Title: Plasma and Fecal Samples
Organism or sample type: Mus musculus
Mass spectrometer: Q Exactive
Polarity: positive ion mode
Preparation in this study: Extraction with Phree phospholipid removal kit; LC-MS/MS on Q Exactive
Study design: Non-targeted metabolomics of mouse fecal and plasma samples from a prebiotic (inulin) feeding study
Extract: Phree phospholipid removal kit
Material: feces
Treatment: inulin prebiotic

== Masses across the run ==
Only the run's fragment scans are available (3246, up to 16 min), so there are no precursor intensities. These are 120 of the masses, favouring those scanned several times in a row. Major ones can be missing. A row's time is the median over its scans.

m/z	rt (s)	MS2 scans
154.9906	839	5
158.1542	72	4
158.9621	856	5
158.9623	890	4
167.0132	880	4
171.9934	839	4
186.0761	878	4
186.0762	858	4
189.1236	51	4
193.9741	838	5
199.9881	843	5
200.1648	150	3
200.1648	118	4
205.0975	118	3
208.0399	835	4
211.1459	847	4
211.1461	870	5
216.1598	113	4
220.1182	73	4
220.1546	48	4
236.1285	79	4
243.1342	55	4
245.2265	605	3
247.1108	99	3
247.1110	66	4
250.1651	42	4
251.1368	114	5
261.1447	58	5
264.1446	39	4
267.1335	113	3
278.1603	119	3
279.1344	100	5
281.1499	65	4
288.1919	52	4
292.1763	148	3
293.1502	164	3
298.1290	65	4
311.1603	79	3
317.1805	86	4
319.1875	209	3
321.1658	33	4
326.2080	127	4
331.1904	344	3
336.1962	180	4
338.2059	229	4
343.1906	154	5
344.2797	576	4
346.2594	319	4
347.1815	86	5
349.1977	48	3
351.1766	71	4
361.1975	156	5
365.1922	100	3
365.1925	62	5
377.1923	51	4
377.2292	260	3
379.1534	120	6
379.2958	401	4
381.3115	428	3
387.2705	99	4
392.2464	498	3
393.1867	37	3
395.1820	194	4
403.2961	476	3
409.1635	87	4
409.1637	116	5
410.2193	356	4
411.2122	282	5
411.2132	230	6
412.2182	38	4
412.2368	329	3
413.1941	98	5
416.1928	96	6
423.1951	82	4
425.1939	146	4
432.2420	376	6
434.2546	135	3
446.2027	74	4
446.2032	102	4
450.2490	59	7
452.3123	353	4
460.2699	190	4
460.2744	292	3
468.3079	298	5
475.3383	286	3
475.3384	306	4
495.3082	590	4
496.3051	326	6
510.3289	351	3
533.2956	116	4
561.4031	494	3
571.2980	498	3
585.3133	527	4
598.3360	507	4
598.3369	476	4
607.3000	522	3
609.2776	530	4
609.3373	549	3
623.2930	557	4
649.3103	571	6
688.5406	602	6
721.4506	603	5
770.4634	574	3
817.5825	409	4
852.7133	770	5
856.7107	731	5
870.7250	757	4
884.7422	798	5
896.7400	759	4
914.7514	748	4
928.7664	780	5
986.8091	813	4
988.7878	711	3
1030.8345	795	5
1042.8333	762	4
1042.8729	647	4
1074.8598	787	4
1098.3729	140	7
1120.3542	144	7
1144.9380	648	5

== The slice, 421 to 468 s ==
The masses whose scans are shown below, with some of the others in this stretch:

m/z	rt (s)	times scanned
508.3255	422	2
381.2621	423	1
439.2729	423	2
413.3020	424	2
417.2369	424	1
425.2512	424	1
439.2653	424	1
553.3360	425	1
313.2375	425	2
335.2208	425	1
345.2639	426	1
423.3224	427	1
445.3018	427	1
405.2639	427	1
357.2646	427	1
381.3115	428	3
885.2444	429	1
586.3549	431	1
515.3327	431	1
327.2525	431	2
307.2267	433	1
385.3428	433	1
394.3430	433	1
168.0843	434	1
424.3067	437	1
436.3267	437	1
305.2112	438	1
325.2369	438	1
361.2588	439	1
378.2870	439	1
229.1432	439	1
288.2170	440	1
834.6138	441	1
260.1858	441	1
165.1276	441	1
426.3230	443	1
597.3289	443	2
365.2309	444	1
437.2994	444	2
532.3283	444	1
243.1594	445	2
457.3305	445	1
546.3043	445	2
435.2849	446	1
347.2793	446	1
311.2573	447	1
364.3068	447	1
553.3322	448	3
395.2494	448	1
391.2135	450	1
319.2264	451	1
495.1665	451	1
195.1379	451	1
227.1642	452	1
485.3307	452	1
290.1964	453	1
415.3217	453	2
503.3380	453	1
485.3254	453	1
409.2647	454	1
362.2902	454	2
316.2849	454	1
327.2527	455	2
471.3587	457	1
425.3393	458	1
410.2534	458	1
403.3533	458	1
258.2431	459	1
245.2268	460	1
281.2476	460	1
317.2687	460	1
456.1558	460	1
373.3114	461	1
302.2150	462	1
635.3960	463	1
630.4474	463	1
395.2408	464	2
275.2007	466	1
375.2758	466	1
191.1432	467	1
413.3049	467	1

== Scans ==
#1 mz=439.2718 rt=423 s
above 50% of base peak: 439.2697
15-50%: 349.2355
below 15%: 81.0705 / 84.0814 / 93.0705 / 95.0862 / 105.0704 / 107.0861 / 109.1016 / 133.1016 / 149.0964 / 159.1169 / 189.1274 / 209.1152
By mass alone: 159.1169 C12H15+, 149.0964 C10H13O+, 133.1016 C10H13+, 109.1016 C8H13+, 107.0861 C8H11+, 105.0704 C8H9+, 95.0862 C7H11+, 93.0705 C7H9+, 84.0814 C5H10N+, 81.0705 C6H9+.

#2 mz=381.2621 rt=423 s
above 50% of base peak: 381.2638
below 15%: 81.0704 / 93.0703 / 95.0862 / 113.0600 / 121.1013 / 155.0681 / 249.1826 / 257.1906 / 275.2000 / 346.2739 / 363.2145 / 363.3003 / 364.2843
By mass alone: 121.1013 C9H13+, 113.0600 C6H9O2+, 95.0862 C7H11+, 93.0703 C7H9+, 81.0704 C6H9+.

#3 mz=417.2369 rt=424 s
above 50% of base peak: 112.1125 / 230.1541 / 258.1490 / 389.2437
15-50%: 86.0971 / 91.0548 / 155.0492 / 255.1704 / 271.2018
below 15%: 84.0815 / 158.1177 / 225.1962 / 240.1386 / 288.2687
Losses from the precursor: CO to 389.2437. By mass alone: 112.1125 C7H14N+, 91.0548 C7H7+, 86.0971 C5H12N+, 84.0815 C5H10N+.

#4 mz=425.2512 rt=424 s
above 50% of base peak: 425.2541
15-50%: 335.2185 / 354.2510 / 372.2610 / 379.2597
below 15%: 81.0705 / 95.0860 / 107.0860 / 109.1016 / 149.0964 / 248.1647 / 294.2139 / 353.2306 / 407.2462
By mass alone: 149.0964 C10H13O+, 109.1016 C8H13+, 107.0860 C8H11+, 95.0860 C7H11+, 81.0705 C6H9+.

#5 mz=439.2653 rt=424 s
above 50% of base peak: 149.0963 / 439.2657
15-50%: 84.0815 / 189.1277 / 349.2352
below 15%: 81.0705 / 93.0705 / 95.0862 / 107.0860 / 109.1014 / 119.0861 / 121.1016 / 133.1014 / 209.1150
Tentative formulas, best first: C19H39N2O9+ 0.63. Assuming C19H39N2O9+: assigned product ions: 349.2352 C16H33N2O6+, 189.1277 C13H17O+, 149.0963 C10H13O+, 133.1014 C10H13+, 121.1016 C9H13+, 119.0861 C9H11+, 109.1014 C8H13+, 107.0860 C8H11+, 95.0862 C7H11+, 93.0705 C7H9+, 84.0815 C5H10N+, 81.0705 C6H9+.

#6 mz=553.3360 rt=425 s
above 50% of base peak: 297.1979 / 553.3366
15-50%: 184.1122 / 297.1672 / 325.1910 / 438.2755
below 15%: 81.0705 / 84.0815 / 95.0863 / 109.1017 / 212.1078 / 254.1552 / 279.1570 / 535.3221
Best ion formula, uncertain: C26H45N6O7+. The call may need more than this one scan.
Peak assignments:
  81.0705 C6H9+
  84.0815 C5H10N+
  95.0863 C7H11+
  109.1017 C8H13+
  184.1122 C13H14N+
  212.1078 C14H14NO+
  254.1552 C17H20NO+
  279.1570 C12H19N6O2+
  297.1979 C19H25N2O+
  438.2755 C24H34N6O2+•
  553.3366 precursor

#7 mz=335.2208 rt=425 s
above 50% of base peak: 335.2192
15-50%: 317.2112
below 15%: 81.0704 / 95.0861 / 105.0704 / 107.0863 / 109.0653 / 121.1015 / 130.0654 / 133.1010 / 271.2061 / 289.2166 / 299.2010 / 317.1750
Losses from the precursor: H2O to 317.2112, 2 H2O to 299.2010, CH2O2 to 289.2166, CH2O2 + H2O to 271.2061. By mass alone: 133.1010 C10H13+, 130.0654 C9H8N+, 121.1015 C9H13+, 109.0653 C7H9O+, 107.0863 C8H11+, 105.0704 C8H9+, 95.0861 C7H11+, 81.0704 C6H9+.

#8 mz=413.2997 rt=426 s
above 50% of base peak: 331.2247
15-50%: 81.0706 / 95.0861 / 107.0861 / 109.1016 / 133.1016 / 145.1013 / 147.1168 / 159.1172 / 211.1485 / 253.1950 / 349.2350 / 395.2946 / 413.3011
By mass alone: 159.1172 C12H15+, 147.1168 C11H15+, 145.1013 C11H13+, 133.1016 C10H13+, 109.1016 C8H13+, 107.0861 C8H11+, 95.0861 C7H11+, 81.0706 C6H9+.

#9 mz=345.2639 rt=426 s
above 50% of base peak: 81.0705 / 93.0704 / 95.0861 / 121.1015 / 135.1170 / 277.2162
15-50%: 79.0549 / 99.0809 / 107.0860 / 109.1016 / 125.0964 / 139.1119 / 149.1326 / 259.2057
Tentatively the lipid FA 18:1;O3 methyl ester (C19H36O5, [M+H]+).
Peak assignments:
  79.0549 C6H7+
  81.0705 C6H9+
  93.0704 C7H9+
  95.0861 C7H11+
  99.0809 C6H11O+
  107.0860 C8H11+
  109.1016 C8H13+
  121.1015 C9H13+
  125.0964 C8H13O+
  135.1170 C10H15+
  139.1119 C9H15O+
  149.1326 C11H17+
  259.2057 C18H27O+
  277.2162 C18H29O2+

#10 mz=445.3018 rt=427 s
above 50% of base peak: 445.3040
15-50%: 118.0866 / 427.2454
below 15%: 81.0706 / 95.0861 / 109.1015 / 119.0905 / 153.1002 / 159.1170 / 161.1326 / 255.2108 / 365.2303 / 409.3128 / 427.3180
Ion formula C24H42N2NaO4+; adduct and structure open. This ion alone may not settle the call.

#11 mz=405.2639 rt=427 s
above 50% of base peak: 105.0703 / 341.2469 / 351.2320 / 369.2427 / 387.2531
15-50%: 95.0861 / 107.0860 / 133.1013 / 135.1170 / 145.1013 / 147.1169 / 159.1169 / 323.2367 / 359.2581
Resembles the [M+H]+ spectrum of a known compound (CC(CCC(=O)O)C1CCC2C3C(=O)C(O)C4CC(O)CCC4(C)C3CCC12C, m/z 407.2792); the precursor differs by -H2. Ion C24H37O5+, neutral C24H36O5. The link is tentative.
Peak assignments:
  95.0861 C7H11+
  105.0703 C8H9+
  107.0860 C8H11+
  133.1013 C10H13+
  135.1170 C10H15+
  145.1013 C11H13+
  147.1169 C11H15+
  159.1169 C12H15+
  323.2367 C23H31O+
  341.2469 C23H33O2+ loss of CH2O2 + H2O
  351.2320 C24H31O2+ loss of 3 H2O
  369.2427 C24H33O3+ loss of 2 H2O
  387.2531 C24H35O4+ loss of H2O

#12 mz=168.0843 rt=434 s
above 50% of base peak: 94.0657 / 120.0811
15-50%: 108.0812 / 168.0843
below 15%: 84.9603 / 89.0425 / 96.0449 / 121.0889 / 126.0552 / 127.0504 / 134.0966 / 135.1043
Best ion formula, uncertain: C9H14NS+.
Peak assignments:
  89.0425 C4H9S+ loss of C5H5N
  94.0657 C6H8N+ loss of C3H6S
  108.0812 C7H10N+ loss of C2H4S
  120.0811 C8H10N+ loss of CH4S
  134.0966 C9H12N+ loss of H2S
  168.0843 precursor
Chance of each structure:
  3-(3-methylsulfanylpropyl)pyridine, CSCCCc1cccnc1 as [M+H]+ (14%)
  [1-(3-methylsulfanylpropyl)pyrrol-2-yl]methanol, CSCCCn1cccc1CO as [M+H-H2O]+ (6%)
  not listed (80%)

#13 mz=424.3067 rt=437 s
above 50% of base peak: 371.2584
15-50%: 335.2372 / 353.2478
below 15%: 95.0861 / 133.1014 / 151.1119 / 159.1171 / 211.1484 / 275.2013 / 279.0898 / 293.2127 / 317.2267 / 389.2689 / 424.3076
Ion formula C24H42NO5+; adduct and structure open. Likely class: Steroids and steroid derivatives.
Peak assignments:
  151.1119 C10H15O+
  335.2372 C24H31O+
  353.2478 C24H33O2+
  371.2584 C24H35O3+ loss of 2 H2O + NH3
  389.2689 C24H37O4+ loss of H2O + NH3
  424.3076 precursor

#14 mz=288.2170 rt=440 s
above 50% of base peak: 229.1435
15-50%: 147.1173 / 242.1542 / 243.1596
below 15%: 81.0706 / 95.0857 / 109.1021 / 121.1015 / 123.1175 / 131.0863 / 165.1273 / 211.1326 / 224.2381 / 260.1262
Ion formula C15H30NO4+; adduct and structure open.
Peak assignments:
  81.0706 C6H9+
  95.0857 C7H11+
  109.1021 C8H13+
  121.1015 C9H13+
  123.1175 C9H15+
  131.0863 C10H11+
  147.1173 C11H15+
  211.1326 C12H19O3+
  229.1435 C12H21O4+ loss of C3H9N
  243.1596 C13H23O4+ loss of C2H7N

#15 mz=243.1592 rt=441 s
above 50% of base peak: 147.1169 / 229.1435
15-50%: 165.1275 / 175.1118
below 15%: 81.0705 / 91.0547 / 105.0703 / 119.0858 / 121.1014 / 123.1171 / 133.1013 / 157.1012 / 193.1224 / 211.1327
Ion formula C13H23O4+; adduct and structure open.
Peak assignments:
  81.0705 C6H9+
  91.0547 C7H7+
  105.0703 C8H9+
  119.0858 C9H11+
  121.1014 C9H13+
  123.1171 C9H15+
  133.1013 C10H13+
  147.1169 C11H15+
  157.1012 C12H13+
  165.1275 C11H17O+ loss of C2H6O3
  175.1118 C12H15O+
  193.1224 C12H17O2+
  211.1327 C12H19O3+ loss of CH4O
  229.1435 C12H21O4+ loss of CH2

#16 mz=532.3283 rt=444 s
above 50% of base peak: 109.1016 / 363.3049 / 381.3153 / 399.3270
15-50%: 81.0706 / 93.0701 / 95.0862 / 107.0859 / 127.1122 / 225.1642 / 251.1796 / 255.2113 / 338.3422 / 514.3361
Best ion formula, uncertain: C27H50NO7S+.
Peak assignments:
  81.0706 C6H9+
  93.0701 C7H9+
  95.0862 C7H11+
  107.0859 C8H11+
  109.1016 C8H13+
  127.1122 C8H15O+
  225.1642 C17H21+
  251.1796 C19H23+
  255.2113 C19H27+
  338.3422 C22H44NO+

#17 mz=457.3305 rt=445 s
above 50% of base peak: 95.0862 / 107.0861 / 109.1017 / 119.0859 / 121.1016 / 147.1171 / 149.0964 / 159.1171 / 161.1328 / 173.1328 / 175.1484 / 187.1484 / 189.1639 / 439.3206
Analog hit: Asiatic Acid | CC1CCC2(C(=O)O)CCC3(C)C(=CCC4C5(C)CC(O)C(O)C(C)(CO)C5CCC43C)C2C1C | [M+H-H2O]+ | delta -14.0157 | -CH2. That gives C29H45O4+. The scaffold is a hypothesis.
Peak assignments:
  95.0862 C7H11+
  107.0861 C8H11+
  109.1017 C8H13+
  119.0859 C9H11+
  121.1016 C9H13+
  147.1171 C11H15+
  159.1171 C12H15+
  161.1328 C12H17+
  173.1328 C13H17+
  175.1484 C13H19+
  187.1484 C14H19+
  189.1639 C14H21+
  439.3206 C29H43O3+ loss of H2O

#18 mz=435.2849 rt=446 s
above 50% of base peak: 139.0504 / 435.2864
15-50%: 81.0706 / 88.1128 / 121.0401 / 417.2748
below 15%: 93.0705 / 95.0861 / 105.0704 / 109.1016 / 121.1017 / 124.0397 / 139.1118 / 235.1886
Best ion formula, uncertain: C24H39N2O5+.
Peak assignments:
  81.0706 C6H9+
  88.1128 C5H14N+
  93.0705 C7H9+
  95.0861 C7H11+
  105.0704 C8H9+
  109.1016 C8H13+
  121.0401 C6H5N2O+
  121.1017 C9H13+
  124.0397 C6H6NO2+
  139.0504 C6H7N2O2+
  139.1118 C9H15O+
  417.2748 C24H37N2O4+ loss of H2O
  435.2864 precursor

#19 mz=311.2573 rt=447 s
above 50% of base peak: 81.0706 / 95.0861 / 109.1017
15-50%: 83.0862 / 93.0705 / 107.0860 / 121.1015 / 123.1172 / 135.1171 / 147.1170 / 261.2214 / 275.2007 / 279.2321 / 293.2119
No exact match. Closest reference: FA 18:3 methyl ester ([M+H]+ 293.2475), shifted by +18.0106 (+H2O). That gives C19H35O3+. Probably water added: a hydrated form, or a less dehydrated ion of the same compound; the site is not known. Treat the relationship as a lead only.
Peak assignments:
  81.0706 C6H9+
  83.0862 C6H11+
  93.0705 C7H9+
  95.0861 C7H11+
  107.0860 C8H11+
  109.1017 C8H13+
  121.1015 C9H13+
  123.1172 C9H15+
  135.1171 C10H15+
  147.1170 C11H15+
  261.2214 C18H29O+
  279.2321 C18H31O2+ loss of CH4O

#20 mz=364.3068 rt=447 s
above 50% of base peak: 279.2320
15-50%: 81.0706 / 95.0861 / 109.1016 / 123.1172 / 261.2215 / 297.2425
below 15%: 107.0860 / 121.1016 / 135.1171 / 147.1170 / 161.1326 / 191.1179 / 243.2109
Ion C19H42NO5+, likely [M+NH4]+ of C19H38O5; structure open. Likely class: Fatty Acyls.
Peak assignments:
  81.0706 C6H9+
  95.0861 C7H11+
  107.0860 C8H11+
  109.1016 C8H13+
  121.1016 C9H13+
  123.1172 C9H15+
  135.1171 C10H15+
  147.1170 C11H15+
  161.1326 C12H17+
  261.2215 C18H29O+
  279.2320 C18H31O2+
  297.2425 C18H33O3+

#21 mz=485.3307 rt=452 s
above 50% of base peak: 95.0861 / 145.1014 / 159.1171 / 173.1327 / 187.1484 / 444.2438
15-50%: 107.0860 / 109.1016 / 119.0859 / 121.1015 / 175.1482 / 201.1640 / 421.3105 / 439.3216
By mass alone: 173.1327 C13H17+, 159.1171 C12H15+, 145.1014 C11H13+, 121.1015 C9H13+, 119.0859 C9H11+, 109.1016 C8H13+, 107.0860 C8H11+, 95.0861 C7H11+.

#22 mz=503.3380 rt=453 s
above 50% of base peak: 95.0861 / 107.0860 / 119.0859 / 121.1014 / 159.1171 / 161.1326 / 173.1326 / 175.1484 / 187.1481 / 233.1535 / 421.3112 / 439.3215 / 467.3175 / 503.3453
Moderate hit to ilexgeninA, CC1CCC2(C(=O)O)CCC3(C)C(=CCC4C5(C)CCC(O)C(C)(C(=O)O)C5CCC43C)C2C1(C)O; C30H46O6 as [M+H]+. The formula is firmer than the structure. Compound class: Prenol lipids.
Peak assignments:
  95.0861 C7H11+
  107.0860 C8H11+
  119.0859 C9H11+
  121.1014 C9H13+
  159.1171 C12H15+
  161.1326 C12H17+
  173.1326 C13H17+
  175.1484 C13H19+
  187.1481 C14H19+
  421.3112 C29H41O2+
  439.3215 C29H43O3+ loss of CH2O2 + H2O
  467.3175 C30H43O4+ loss of 2 H2O

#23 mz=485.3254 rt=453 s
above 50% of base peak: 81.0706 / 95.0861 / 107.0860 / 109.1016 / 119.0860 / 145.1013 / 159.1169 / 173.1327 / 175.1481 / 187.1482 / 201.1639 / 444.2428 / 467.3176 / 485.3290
Ion C30H45O5+, likely [M+H]+ of C30H44O5; structure open. Likely class: Prenol lipids.
Peak assignments:
  81.0706 C6H9+
  95.0861 C7H11+
  107.0860 C8H11+
  109.1016 C8H13+
  119.0860 C9H11+
  145.1013 C11H13+
  159.1169 C12H15+
  173.1327 C13H17+
  175.1481 C13H19+
  187.1482 C14H19+
  201.1639 C15H21+
  467.3176 C30H43O4+ loss of H2O
  485.3290 precursor

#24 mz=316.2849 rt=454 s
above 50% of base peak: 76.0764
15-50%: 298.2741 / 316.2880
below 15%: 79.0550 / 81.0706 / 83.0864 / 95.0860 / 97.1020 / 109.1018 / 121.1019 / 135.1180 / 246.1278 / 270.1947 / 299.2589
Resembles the [M+H]+ spectrum of Lauric isopropanolamide (CCCCCCCCCCCC(=O)NCC(C)O, m/z 258.2428); the precursor differs by +C3H6O. Formula C18H37NO3, [M+H]+. The formula is firmer than the structure.
Peak assignments:
  76.0764 C3H10NO+
  81.0706 C6H9+
  83.0864 C6H11+
  95.0860 C7H11+
  97.1020 C7H13+
  109.1018 C8H13+
  298.2741 C18H36NO2+ loss of H2O
  299.2589 C18H35O3+ loss of NH3
  316.2880 precursor

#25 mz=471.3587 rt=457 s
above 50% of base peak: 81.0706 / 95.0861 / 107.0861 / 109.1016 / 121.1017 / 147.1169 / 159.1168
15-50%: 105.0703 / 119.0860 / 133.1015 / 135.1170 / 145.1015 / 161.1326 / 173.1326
Tentative formulas, best first: C29H47N2O3+ 0.76. The first would be C29H46N2O3 as [M+H]+. Assuming C29H47N2O3+: assigned ions: 173.1326 C13H17+, 161.1326 C12H17+, 159.1168 C12H15+, 147.1169 C11H15+, 145.1015 C11H13+, 135.1170 C10H15+, 133.1015 C10H13+, 121.1017 C9H13+, 119.0860 C9H11+, 109.1016 C8H13+, 107.0861 C8H11+, 105.0703 C8H9+, 95.0861 C7H11+, 81.0706 C6H9+.

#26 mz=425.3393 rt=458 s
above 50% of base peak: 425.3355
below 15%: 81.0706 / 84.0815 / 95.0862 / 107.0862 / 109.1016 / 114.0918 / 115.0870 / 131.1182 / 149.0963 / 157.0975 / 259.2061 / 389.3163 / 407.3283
Tentative formulas, best first: C24H45N2O4+ 0.73. The first would be C24H44N2O4 as [M+H]+. Assuming C24H45N2O4+: assigned product ions: 407.3283 C24H43N2O3+, 389.3163 C24H41N2O2+, 157.0975 C7H13N2O2+, 149.0963 C10H13O+, 131.1182 C6H15N2O+, 115.0870 C5H11N2O+, 114.0918 C6H12NO+, 109.1016 C8H13+, 107.0862 C8H11+, 95.0862 C7H11+, 84.0815 C5H10N+, 81.0706 C6H9+. Losses from the precursor: H2O to 407.3283.

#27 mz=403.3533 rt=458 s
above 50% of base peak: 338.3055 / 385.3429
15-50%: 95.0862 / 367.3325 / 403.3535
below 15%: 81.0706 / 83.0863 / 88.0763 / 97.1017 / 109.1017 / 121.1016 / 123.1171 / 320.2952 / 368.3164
Ion C22H47N2O4+, likely [M+H]+ of C22H46N2O4; structure open.
Peak assignments:
  81.0706 C6H9+
  83.0863 C6H11+
  88.0763 C4H10NO+
  95.0862 C7H11+
  97.1017 C7H13+
  109.1017 C8H13+
  123.1171 C9H15+
  320.2952 C21H38NO+
  338.3055 C21H40NO2+
  367.3325 C22H43N2O2+ loss of 2 H2O
  368.3164 C22H42NO3+ loss of H2O + NH3
  385.3429 C22H45N2O3+ loss of H2O
  403.3535 precursor

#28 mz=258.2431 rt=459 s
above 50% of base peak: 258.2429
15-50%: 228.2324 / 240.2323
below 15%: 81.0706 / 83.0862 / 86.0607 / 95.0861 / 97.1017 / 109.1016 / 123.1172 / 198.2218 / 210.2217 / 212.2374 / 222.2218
Ion C15H32NO2+, likely [M+H]+ of C15H31NO2; structure open.
Peak assignments:
  81.0706 C6H9+
  83.0862 C6H11+
  86.0607 C4H8NO+
  95.0861 C7H11+
  97.1017 C7H13+
  109.1016 C8H13+
  123.1172 C9H15+
  198.2218 C13H28N+ loss of C2H4O2
  212.2374 C14H30N+ loss of CH2O2
  222.2218 C15H28N+ loss of 2 H2O
  228.2324 C14H30NO+ loss of CH2O
  240.2323 C15H30NO+ loss of H2O
  258.2429 precursor

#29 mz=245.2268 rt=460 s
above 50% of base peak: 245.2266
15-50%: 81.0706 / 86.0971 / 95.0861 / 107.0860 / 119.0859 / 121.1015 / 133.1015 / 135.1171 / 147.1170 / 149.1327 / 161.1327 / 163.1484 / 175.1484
By mass alone: 163.1484 C12H19+, 161.1327 C12H17+, 149.1327 C11H17+, 147.1170 C11H15+, 135.1171 C10H15+, 133.1015 C10H13+, 121.1015 C9H13+, 119.0859 C9H11+, 107.0860 C8H11+, 95.0861 C7H11+, 81.0706 C6H9+.

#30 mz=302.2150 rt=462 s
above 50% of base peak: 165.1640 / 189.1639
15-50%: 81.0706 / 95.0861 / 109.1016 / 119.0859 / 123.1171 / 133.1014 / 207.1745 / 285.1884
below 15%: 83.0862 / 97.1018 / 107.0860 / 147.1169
Best ion formula, uncertain: C16H32NO2S+.
Peak assignments:
  81.0706 C6H9+
  83.0862 C6H11+
  95.0861 C7H11+
  97.1018 C7H13+
  107.0860 C8H11+
  109.1016 C8H13+
  119.0859 C9H11+
  123.1171 C9H15+
  133.1014 C10H13+
  147.1169 C11H15+
  165.1640 C12H21+
  189.1639 C14H21+
  207.1745 C14H23O+
  285.1884 C16H29O2S+ loss of NH3

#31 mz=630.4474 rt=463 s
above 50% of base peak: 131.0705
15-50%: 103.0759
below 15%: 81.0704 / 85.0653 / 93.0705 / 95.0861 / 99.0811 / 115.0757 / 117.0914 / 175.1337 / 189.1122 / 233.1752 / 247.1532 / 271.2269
Tentative formulas, best first: C36H60N3O6+ 0.45. By mass alone: 131.0705 C6H11O3+, 117.0914 C6H13O2+, 103.0759 C5H11O2+.

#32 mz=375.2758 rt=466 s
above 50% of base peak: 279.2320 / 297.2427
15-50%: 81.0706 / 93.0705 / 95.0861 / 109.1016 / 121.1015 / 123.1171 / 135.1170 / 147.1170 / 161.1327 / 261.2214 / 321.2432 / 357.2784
Ion C20H39O6+, likely [M+H]+ of C20H38O6; structure open. Likely class: Fatty Acyls.
Peak assignments:
  81.0706 C6H9+
  93.0705 C7H9+
  95.0861 C7H11+
  109.1016 C8H13+
  121.1015 C9H13+
  123.1171 C9H15+
  135.1170 C10H15+
  147.1170 C11H15+
  161.1327 C12H17+
  261.2214 C18H29O+
  279.2320 C18H31O2+
  297.2427 C18H33O3+ loss of C2H6O3
  321.2432 C20H33O3+ loss of 3 H2O

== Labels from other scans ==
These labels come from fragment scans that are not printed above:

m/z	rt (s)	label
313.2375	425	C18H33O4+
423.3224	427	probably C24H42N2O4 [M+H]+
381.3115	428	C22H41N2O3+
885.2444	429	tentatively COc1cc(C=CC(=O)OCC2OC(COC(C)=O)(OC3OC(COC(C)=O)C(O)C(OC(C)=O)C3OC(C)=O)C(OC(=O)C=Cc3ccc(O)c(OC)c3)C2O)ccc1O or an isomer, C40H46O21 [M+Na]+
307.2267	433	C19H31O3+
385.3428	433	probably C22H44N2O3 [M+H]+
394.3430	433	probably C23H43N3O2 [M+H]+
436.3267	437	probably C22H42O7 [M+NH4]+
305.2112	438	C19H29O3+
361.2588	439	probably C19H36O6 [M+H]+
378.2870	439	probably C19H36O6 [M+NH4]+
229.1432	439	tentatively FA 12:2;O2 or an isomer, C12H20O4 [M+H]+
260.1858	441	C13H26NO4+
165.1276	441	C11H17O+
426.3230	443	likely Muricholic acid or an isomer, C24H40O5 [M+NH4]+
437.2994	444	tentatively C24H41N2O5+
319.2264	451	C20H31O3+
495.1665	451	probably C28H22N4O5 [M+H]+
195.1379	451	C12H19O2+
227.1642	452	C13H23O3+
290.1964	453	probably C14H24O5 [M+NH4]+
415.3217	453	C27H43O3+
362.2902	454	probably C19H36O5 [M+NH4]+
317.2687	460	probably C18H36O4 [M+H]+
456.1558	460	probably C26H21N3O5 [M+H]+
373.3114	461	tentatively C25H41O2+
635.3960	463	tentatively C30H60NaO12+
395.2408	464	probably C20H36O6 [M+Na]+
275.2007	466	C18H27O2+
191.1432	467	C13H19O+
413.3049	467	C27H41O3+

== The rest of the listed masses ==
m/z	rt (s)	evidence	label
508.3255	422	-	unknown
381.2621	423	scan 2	unknown
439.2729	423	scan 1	unknown
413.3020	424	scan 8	unknown
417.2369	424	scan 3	unknown
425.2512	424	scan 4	unknown
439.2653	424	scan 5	unknown
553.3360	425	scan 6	tentatively C26H45N6O7+
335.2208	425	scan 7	unknown
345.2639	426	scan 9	tentatively FA 18:1;O3 methyl ester, C19H36O5 [M+H]+
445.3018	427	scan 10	probably C24H42N2NaO4+
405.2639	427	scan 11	probably C24H36O5 [M+H]+
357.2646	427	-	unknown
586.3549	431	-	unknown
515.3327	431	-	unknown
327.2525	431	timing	probably [M+H-H2O]+ of the molecule that gives 345.2639 (tentatively FA 18:1;O3 methyl ester)
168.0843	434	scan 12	tentatively C9H14NS+
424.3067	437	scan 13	C24H42NO5+
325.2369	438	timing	probably [M+H-2H2O]+ of the molecule that gives 361.2588 (C19H36O6)
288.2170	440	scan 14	C15H30NO4+
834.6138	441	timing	probably [2M+NH4]+ of the molecule that gives 426.3230 (likely Muricholic acid or an isomer)
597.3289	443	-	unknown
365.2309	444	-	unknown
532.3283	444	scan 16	tentatively C27H50NO7S+
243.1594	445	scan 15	C13H23O4+
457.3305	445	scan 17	C29H45O4+
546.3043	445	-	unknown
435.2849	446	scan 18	tentatively C24H39N2O5+
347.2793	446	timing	probably [M+H]+ of the molecule that gives 364.3068 (C19H38O5)
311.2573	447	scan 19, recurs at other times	C19H35O3+ (perhaps background, or a peak's tail)
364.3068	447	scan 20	probably C19H38O5 [M+NH4]+
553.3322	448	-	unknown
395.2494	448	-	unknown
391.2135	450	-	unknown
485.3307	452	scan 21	unknown
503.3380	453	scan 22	tentatively ilexgeninA or an isomer, C30H46O6 [M+H]+
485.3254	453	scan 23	probably C30H44O5 [M+H]+
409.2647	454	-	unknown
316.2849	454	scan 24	probably C18H37NO3 [M+H]+
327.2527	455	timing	probably [M+H-H2O]+ of the molecule that gives 362.2902 (C19H36O5)
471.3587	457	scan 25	unknown
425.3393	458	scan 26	unknown
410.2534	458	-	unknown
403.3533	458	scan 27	probably C22H46N2O4 [M+H]+
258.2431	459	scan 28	probably C15H31NO2 [M+H]+
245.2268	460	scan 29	unknown
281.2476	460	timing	probably [M+H-2H2O]+ of the molecule that gives 317.2687 (C18H36O4)
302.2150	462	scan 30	tentatively C16H32NO2S+
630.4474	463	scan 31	unknown
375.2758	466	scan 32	probably C20H38O6 [M+H]+

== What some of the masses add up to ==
- At 426 s, 2 masses probably come from one molecule, tentatively FA 18:1;O3 methyl ester (C19H36O5): 345.2639 [M+H]+ and 327.2525 [M+H-H2O]+.
- At 439 s, 2 masses probably come from one molecule, C19H36O6: 361.2588 [M+H]+ and 325.2369 [M+H-2H2O]+.
- At 443 s, 2 masses probably come from one molecule, likely Muricholic acid or an isomer (C24H40O5): 426.3230 [M+NH4]+ and 834.6138 [2M+NH4]+.
- At 447 s, 2 masses probably come from one molecule, C19H38O5: 364.3068 [M+NH4]+ and 347.2793 [M+H]+.
- At 454 s, 2 masses probably come from one molecule, C19H36O5: 362.2902 [M+NH4]+ and 327.2527 [M+H-H2O]+.
- At 460 s, 2 masses probably come from one molecule, C18H36O4: 317.2687 [M+H]+ and 281.2476 [M+H-2H2O]+.